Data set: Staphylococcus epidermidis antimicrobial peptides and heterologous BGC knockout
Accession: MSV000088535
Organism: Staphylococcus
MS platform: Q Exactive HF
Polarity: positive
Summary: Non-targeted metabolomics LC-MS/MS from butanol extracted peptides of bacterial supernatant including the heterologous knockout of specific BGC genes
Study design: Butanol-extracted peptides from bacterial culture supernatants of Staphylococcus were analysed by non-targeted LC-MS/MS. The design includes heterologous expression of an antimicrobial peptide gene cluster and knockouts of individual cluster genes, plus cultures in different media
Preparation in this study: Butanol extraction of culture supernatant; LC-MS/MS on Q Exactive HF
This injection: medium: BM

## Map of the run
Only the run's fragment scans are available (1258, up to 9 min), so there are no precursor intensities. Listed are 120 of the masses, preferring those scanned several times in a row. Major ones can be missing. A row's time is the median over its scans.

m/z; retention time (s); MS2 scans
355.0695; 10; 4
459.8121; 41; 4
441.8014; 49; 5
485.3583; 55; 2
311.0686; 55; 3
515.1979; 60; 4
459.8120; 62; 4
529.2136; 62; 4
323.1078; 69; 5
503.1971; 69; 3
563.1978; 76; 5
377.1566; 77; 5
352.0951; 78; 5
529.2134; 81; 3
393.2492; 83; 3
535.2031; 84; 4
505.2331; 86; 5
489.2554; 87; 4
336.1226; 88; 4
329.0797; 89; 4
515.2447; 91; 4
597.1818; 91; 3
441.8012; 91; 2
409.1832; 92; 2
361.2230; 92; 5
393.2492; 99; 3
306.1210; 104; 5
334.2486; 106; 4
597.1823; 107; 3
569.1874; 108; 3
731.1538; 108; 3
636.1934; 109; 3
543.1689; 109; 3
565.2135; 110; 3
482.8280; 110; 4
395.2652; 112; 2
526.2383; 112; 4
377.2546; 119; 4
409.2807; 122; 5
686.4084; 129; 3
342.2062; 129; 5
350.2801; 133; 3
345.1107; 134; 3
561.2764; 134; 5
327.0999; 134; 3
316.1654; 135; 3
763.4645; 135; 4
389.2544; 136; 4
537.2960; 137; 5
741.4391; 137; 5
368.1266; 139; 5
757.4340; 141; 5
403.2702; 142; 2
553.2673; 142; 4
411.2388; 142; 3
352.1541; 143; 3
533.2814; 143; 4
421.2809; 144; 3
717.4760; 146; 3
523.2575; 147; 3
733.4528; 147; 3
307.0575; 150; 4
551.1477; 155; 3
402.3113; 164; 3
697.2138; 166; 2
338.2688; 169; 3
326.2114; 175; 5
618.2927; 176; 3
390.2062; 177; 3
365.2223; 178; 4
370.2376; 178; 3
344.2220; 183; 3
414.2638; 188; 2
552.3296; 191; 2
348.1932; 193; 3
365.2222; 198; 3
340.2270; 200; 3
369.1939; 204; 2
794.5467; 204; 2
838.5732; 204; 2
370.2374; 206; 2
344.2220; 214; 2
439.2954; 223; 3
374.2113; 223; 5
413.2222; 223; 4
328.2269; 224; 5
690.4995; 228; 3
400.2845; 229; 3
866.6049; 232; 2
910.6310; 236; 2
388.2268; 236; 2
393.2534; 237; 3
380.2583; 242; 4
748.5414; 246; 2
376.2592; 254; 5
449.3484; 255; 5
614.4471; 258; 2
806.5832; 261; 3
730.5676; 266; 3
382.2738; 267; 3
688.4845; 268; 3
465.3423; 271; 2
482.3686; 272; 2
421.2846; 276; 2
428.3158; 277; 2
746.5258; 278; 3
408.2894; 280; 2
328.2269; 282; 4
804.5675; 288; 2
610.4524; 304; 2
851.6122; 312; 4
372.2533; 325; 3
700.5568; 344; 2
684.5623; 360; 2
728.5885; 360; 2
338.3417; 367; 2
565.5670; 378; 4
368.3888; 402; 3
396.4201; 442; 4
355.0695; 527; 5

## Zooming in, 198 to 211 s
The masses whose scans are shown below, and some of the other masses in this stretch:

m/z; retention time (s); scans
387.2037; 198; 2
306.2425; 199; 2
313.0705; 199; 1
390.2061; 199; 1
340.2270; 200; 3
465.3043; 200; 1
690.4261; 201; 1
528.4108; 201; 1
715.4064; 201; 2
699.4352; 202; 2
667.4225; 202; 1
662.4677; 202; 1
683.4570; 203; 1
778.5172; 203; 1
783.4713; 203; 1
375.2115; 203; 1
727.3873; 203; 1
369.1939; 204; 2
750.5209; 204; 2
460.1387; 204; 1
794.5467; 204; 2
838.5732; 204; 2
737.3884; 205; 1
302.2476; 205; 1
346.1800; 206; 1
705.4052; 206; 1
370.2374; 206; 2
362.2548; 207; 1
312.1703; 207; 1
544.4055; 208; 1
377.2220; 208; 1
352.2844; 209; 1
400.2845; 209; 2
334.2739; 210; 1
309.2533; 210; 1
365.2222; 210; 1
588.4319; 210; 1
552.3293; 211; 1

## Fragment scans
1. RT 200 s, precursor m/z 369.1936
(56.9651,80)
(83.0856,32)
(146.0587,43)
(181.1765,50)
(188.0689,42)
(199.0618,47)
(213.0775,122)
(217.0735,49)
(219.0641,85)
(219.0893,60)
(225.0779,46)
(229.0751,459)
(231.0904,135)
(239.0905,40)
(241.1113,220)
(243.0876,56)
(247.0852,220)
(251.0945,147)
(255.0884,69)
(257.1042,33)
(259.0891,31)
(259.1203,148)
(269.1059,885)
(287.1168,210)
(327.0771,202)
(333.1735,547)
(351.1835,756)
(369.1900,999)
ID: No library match. Tentative formulas, best first: C19H30ClN2O3+, score 0.24; C18H30N2O4P+, score 0.20; C16H33O7S+, score 0.11. Precursor loses H2O to 351.1835, 2 H2O to 333.1735.

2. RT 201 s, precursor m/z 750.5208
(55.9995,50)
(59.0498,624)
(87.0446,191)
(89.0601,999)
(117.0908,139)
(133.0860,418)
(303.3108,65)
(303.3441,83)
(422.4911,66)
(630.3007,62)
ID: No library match. No formula scored well. By mass alone: 133.0860 C6H13O3+, 117.0908 C6H13O2+, 89.0601 C4H9O2+, 87.0446 C4H7O2+, 59.0498 C3H7O+. Often a marker: 133.0860 (polyethylene glycol unit), 89.0601 (polyethylene glycol unit); isomers are possible.

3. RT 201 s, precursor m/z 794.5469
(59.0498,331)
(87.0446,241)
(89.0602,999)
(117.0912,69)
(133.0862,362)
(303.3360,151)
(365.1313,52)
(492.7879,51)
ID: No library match. No formula scored well. By mass alone: 133.0862 C6H13O3+, 117.0912 C6H13O2+, 89.0602 C4H9O2+, 87.0446 C4H7O2+. Often a marker: 133.0862 (polyethylene glycol unit), 89.0602 (polyethylene glycol unit); isomers are possible.

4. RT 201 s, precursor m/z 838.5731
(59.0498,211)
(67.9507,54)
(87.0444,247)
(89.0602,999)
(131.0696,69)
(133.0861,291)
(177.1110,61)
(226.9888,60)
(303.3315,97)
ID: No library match. No formula scored well. By mass alone: 133.0861 C6H13O3+, 89.0602 C4H9O2+, 87.0444 C4H7O2+, 59.0498 C3H7O+. Often a marker: 133.0861 (polyethylene glycol unit), 89.0602 (polyethylene glycol unit); isomers are possible.

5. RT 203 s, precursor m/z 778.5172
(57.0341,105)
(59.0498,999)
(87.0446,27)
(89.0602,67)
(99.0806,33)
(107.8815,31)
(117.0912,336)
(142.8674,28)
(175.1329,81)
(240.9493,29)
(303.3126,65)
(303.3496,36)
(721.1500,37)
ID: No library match. No formula scored well. By mass alone: 117.0912 C6H13O2+, 89.0602 C4H9O2+, 57.0341 C3H5O+.

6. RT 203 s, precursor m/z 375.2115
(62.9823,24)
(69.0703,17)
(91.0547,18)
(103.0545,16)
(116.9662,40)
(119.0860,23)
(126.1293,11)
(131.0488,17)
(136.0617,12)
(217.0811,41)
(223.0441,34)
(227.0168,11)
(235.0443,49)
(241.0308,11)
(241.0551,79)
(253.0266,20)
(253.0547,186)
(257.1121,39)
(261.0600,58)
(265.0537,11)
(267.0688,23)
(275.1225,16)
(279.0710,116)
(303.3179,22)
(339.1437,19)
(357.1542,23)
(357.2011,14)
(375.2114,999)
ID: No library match. No formula scored well. By mass alone: 136.0617 C5H6N5+, 119.0860 C9H11+, 103.0545 C8H7+, 91.0547 C7H7+, 69.0703 C5H9+.

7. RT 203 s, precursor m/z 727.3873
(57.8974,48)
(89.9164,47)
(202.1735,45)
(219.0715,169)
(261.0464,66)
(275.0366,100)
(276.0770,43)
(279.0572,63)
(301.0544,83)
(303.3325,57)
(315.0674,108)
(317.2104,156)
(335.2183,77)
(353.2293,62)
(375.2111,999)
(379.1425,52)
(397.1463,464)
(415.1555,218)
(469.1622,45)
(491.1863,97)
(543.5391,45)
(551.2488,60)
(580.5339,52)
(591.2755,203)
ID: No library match. No formula scored well.

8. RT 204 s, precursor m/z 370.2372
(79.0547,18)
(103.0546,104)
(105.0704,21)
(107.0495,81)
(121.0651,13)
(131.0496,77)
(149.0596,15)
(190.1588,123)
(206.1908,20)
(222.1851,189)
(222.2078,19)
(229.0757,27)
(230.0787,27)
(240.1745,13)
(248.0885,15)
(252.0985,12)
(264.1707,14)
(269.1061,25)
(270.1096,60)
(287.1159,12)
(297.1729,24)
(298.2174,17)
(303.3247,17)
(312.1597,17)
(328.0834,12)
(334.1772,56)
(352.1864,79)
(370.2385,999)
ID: Ion formula probably C23H32NO3+.
Peaks: 79.0547: C6H7+; 103.0546: C8H7+; 105.0704: C8H9+; 107.0495: C7H7O+; 121.0651: C8H9O+; 131.0496: C9H7O+; 149.0596: C9H9O2+; 190.1588: C13H20N+; 206.1908: C14H24N+; 222.1851: C14H24NO+; 240.1745: C17H22N+; 297.1729: C19H23NO2+•; 298.2174: C20H28NO+; 312.1597: C19H22NO3+; 370.2385: C23H32NO3+ precursor

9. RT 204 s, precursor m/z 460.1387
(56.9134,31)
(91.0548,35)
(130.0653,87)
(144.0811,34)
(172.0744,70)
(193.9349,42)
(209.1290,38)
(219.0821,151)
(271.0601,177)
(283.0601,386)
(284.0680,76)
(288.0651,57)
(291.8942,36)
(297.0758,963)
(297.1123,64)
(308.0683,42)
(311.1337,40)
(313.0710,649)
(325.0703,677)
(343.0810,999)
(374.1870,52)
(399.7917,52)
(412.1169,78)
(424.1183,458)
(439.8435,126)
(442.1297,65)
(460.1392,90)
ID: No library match. No formula scored well. Precursor loses 2 H2O to 424.1183. By mass alone: 130.0653 C9H8N+.

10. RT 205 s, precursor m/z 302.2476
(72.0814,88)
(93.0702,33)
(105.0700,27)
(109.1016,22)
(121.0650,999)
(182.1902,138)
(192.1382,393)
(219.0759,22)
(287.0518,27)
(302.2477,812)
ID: Ion formula C20H32NO+; adduct and structure open.
Peaks: 72.0814: C4H10N+; 121.0650: C8H9O+; 182.1902: C12H24N+; 192.1382: C12H18NO+; 302.2477: C20H32NO+ precursor

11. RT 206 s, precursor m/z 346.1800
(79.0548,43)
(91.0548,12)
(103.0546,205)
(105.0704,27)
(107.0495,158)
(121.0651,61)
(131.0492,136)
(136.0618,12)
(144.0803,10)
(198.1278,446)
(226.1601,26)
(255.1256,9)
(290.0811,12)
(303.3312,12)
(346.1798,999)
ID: Ion formula C23H24NO2+; adduct and structure open.
Peaks: 79.0548: C6H7+; 103.0546: C8H7+; 105.0704: C8H9+; 107.0495: C7H7O+; 121.0651: C8H9O+; 131.0492: C9H7O+; 198.1278: C14H16N+; 226.1601: C16H20N+; 346.1798: C23H24NO2+ precursor

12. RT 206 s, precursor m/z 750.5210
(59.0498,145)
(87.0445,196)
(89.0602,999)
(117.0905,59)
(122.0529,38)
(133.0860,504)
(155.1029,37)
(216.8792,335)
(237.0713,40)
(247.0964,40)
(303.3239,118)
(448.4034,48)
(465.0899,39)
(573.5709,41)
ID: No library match. No formula scored well. By mass alone: 133.0860 C6H13O3+, 89.0602 C4H9O2+, 87.0445 C4H7O2+, 59.0498 C3H7O+. Often a marker: 133.0860 (polyethylene glycol unit), 89.0602 (polyethylene glycol unit); isomers are possible.

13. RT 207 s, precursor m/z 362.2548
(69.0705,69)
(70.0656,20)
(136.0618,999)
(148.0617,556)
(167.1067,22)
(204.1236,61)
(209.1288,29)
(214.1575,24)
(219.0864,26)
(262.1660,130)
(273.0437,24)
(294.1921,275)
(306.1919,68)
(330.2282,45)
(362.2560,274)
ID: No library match. No formula scored well. Precursor loses C5H8 to 294.1921. By mass alone: 148.0617 C6H6N5+, 136.0618 C5H6N5+, 69.0705 C5H9+. Often a marker: 136.0618 (protonated adenine); isomers are possible.

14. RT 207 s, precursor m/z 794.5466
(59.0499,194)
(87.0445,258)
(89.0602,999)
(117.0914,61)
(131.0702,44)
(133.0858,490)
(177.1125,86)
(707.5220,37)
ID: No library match. No formula scored well. By mass alone: 133.0858 C6H13O3+, 117.0914 C6H13O2+, 89.0602 C4H9O2+, 87.0445 C4H7O2+. Often a marker: 133.0858 (polyethylene glycol unit), 89.0602 (polyethylene glycol unit); isomers are possible.

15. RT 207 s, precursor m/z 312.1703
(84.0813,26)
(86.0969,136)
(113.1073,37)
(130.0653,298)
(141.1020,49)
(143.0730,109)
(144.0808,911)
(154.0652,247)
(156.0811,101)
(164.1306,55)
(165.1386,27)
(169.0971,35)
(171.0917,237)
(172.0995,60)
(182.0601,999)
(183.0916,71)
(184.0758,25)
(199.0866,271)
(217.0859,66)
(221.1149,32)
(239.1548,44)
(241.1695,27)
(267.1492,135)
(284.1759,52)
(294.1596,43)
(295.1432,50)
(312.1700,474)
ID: Ion formula C18H22N3O2+; adduct and structure open.
Peaks: 86.0969: C5H12N+; 130.0653: C9H8N+; 141.1020: C7H13N2O+; 143.0730: C10H9N+•; 144.0808: C10H10N+; 154.0652: C11H8N+; 156.0811: C11H10N+; 171.0917: C11H11N2+; 182.0601: C12H8NO+; 183.0916: C12H11N2+; 199.0866: C12H11N2O+; 239.1548: C16H19N2+; 267.1492: C17H19N2O+; 284.1759: C17H22N3O+; 312.1700: C18H22N3O2+ precursor

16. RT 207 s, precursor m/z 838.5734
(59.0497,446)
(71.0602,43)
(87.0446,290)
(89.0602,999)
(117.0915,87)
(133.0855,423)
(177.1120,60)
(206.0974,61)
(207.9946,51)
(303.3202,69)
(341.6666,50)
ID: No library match. No formula scored well. By mass alone: 117.0915 C6H13O2+, 89.0602 C4H9O2+, 87.0446 C4H7O2+, 59.0497 C3H7O+. Often a marker: 89.0602 (polyethylene glycol unit); isomers are possible.

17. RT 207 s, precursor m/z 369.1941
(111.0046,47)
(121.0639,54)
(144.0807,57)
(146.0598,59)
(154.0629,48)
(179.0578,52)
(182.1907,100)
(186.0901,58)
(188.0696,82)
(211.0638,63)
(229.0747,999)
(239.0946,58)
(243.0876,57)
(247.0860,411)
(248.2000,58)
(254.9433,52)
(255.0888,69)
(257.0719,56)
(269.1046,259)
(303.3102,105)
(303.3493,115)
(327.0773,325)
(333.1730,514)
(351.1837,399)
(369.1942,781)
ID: Likely metal adduct ion.

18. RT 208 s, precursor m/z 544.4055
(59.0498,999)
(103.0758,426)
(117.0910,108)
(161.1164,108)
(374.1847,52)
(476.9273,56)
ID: Likely formula C26H54O10 ([M+NH4]+, ion C26H58NO10+).
Chance of each structure for C26H54O10 [M+NH4]+: CC(O)COC(C)COC(C)COC(C)COC(C)COC(C)COC(C)COC(C)COCCO (in silico) 0.13; CC(CO)OCC(C)OCC(C)OCC(C)OCC(C)OCC(C)OCC(C)OCC(C)OCCO (in silico) 0.07; other 0.80
Peaks: 59.0498: C3H7O+; 103.0758: C5H11O2+; 117.0910: C6H13O2+

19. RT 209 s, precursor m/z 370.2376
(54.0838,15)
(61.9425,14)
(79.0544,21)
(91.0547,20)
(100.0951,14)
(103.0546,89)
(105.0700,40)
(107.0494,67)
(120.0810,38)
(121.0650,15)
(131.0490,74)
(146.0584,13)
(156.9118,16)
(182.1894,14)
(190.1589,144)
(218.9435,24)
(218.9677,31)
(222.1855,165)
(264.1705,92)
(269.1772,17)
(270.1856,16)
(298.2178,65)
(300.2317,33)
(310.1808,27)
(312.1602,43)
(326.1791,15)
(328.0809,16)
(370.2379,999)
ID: Ion formula probably C23H32NO3+.
Peaks: 79.0544: C6H7+; 91.0547: C7H7+; 103.0546: C8H7+; 105.0700: C8H9+; 107.0494: C7H7O+; 120.0810: C8H10N+; 121.0650: C8H9O+; 131.0490: C9H7O+; 190.1589: C13H20N+; 222.1855: C14H24NO+; 269.1772: C18H23NO+•; 270.1856: C18H24NO+; 298.2178: C20H28NO+; 310.1808: C20H24NO2+; 312.1602: C19H22NO3+; 370.2379: C23H32NO3+ precursor

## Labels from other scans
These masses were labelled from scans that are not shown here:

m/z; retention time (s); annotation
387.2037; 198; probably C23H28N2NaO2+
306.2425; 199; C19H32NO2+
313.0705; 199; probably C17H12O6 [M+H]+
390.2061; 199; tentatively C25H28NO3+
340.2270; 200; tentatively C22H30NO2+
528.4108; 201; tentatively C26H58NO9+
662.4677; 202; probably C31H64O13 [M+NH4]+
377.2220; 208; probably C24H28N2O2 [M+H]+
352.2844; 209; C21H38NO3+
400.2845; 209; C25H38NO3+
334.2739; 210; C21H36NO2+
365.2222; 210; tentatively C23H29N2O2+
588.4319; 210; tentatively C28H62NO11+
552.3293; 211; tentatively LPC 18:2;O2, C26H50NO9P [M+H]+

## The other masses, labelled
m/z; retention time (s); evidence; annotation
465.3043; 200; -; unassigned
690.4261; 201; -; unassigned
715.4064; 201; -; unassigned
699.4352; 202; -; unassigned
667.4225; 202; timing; probably [M+Na]+ of the molecule that gives 662.4677 (C31H64O13)
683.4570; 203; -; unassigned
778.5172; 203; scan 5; unassigned
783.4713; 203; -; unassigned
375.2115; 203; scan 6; unassigned
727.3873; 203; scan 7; unassigned
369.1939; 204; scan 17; probably a metal adduct ion
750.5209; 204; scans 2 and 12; unassigned
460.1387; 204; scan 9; unassigned
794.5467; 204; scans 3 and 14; unassigned
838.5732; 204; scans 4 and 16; unassigned
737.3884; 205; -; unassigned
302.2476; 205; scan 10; C20H32NO+
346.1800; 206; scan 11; C23H24NO2+
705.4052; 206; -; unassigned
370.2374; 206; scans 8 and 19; tentatively C23H32NO3+
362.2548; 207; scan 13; unassigned
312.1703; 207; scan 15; C18H22N3O2+
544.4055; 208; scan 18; probably C26H54O10 [M+NH4]+
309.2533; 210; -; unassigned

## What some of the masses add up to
- At 202 s, 2 masses probably come from one molecule, C31H64O13: 662.4677 [M+NH4]+ and 667.4225 [M+Na]+.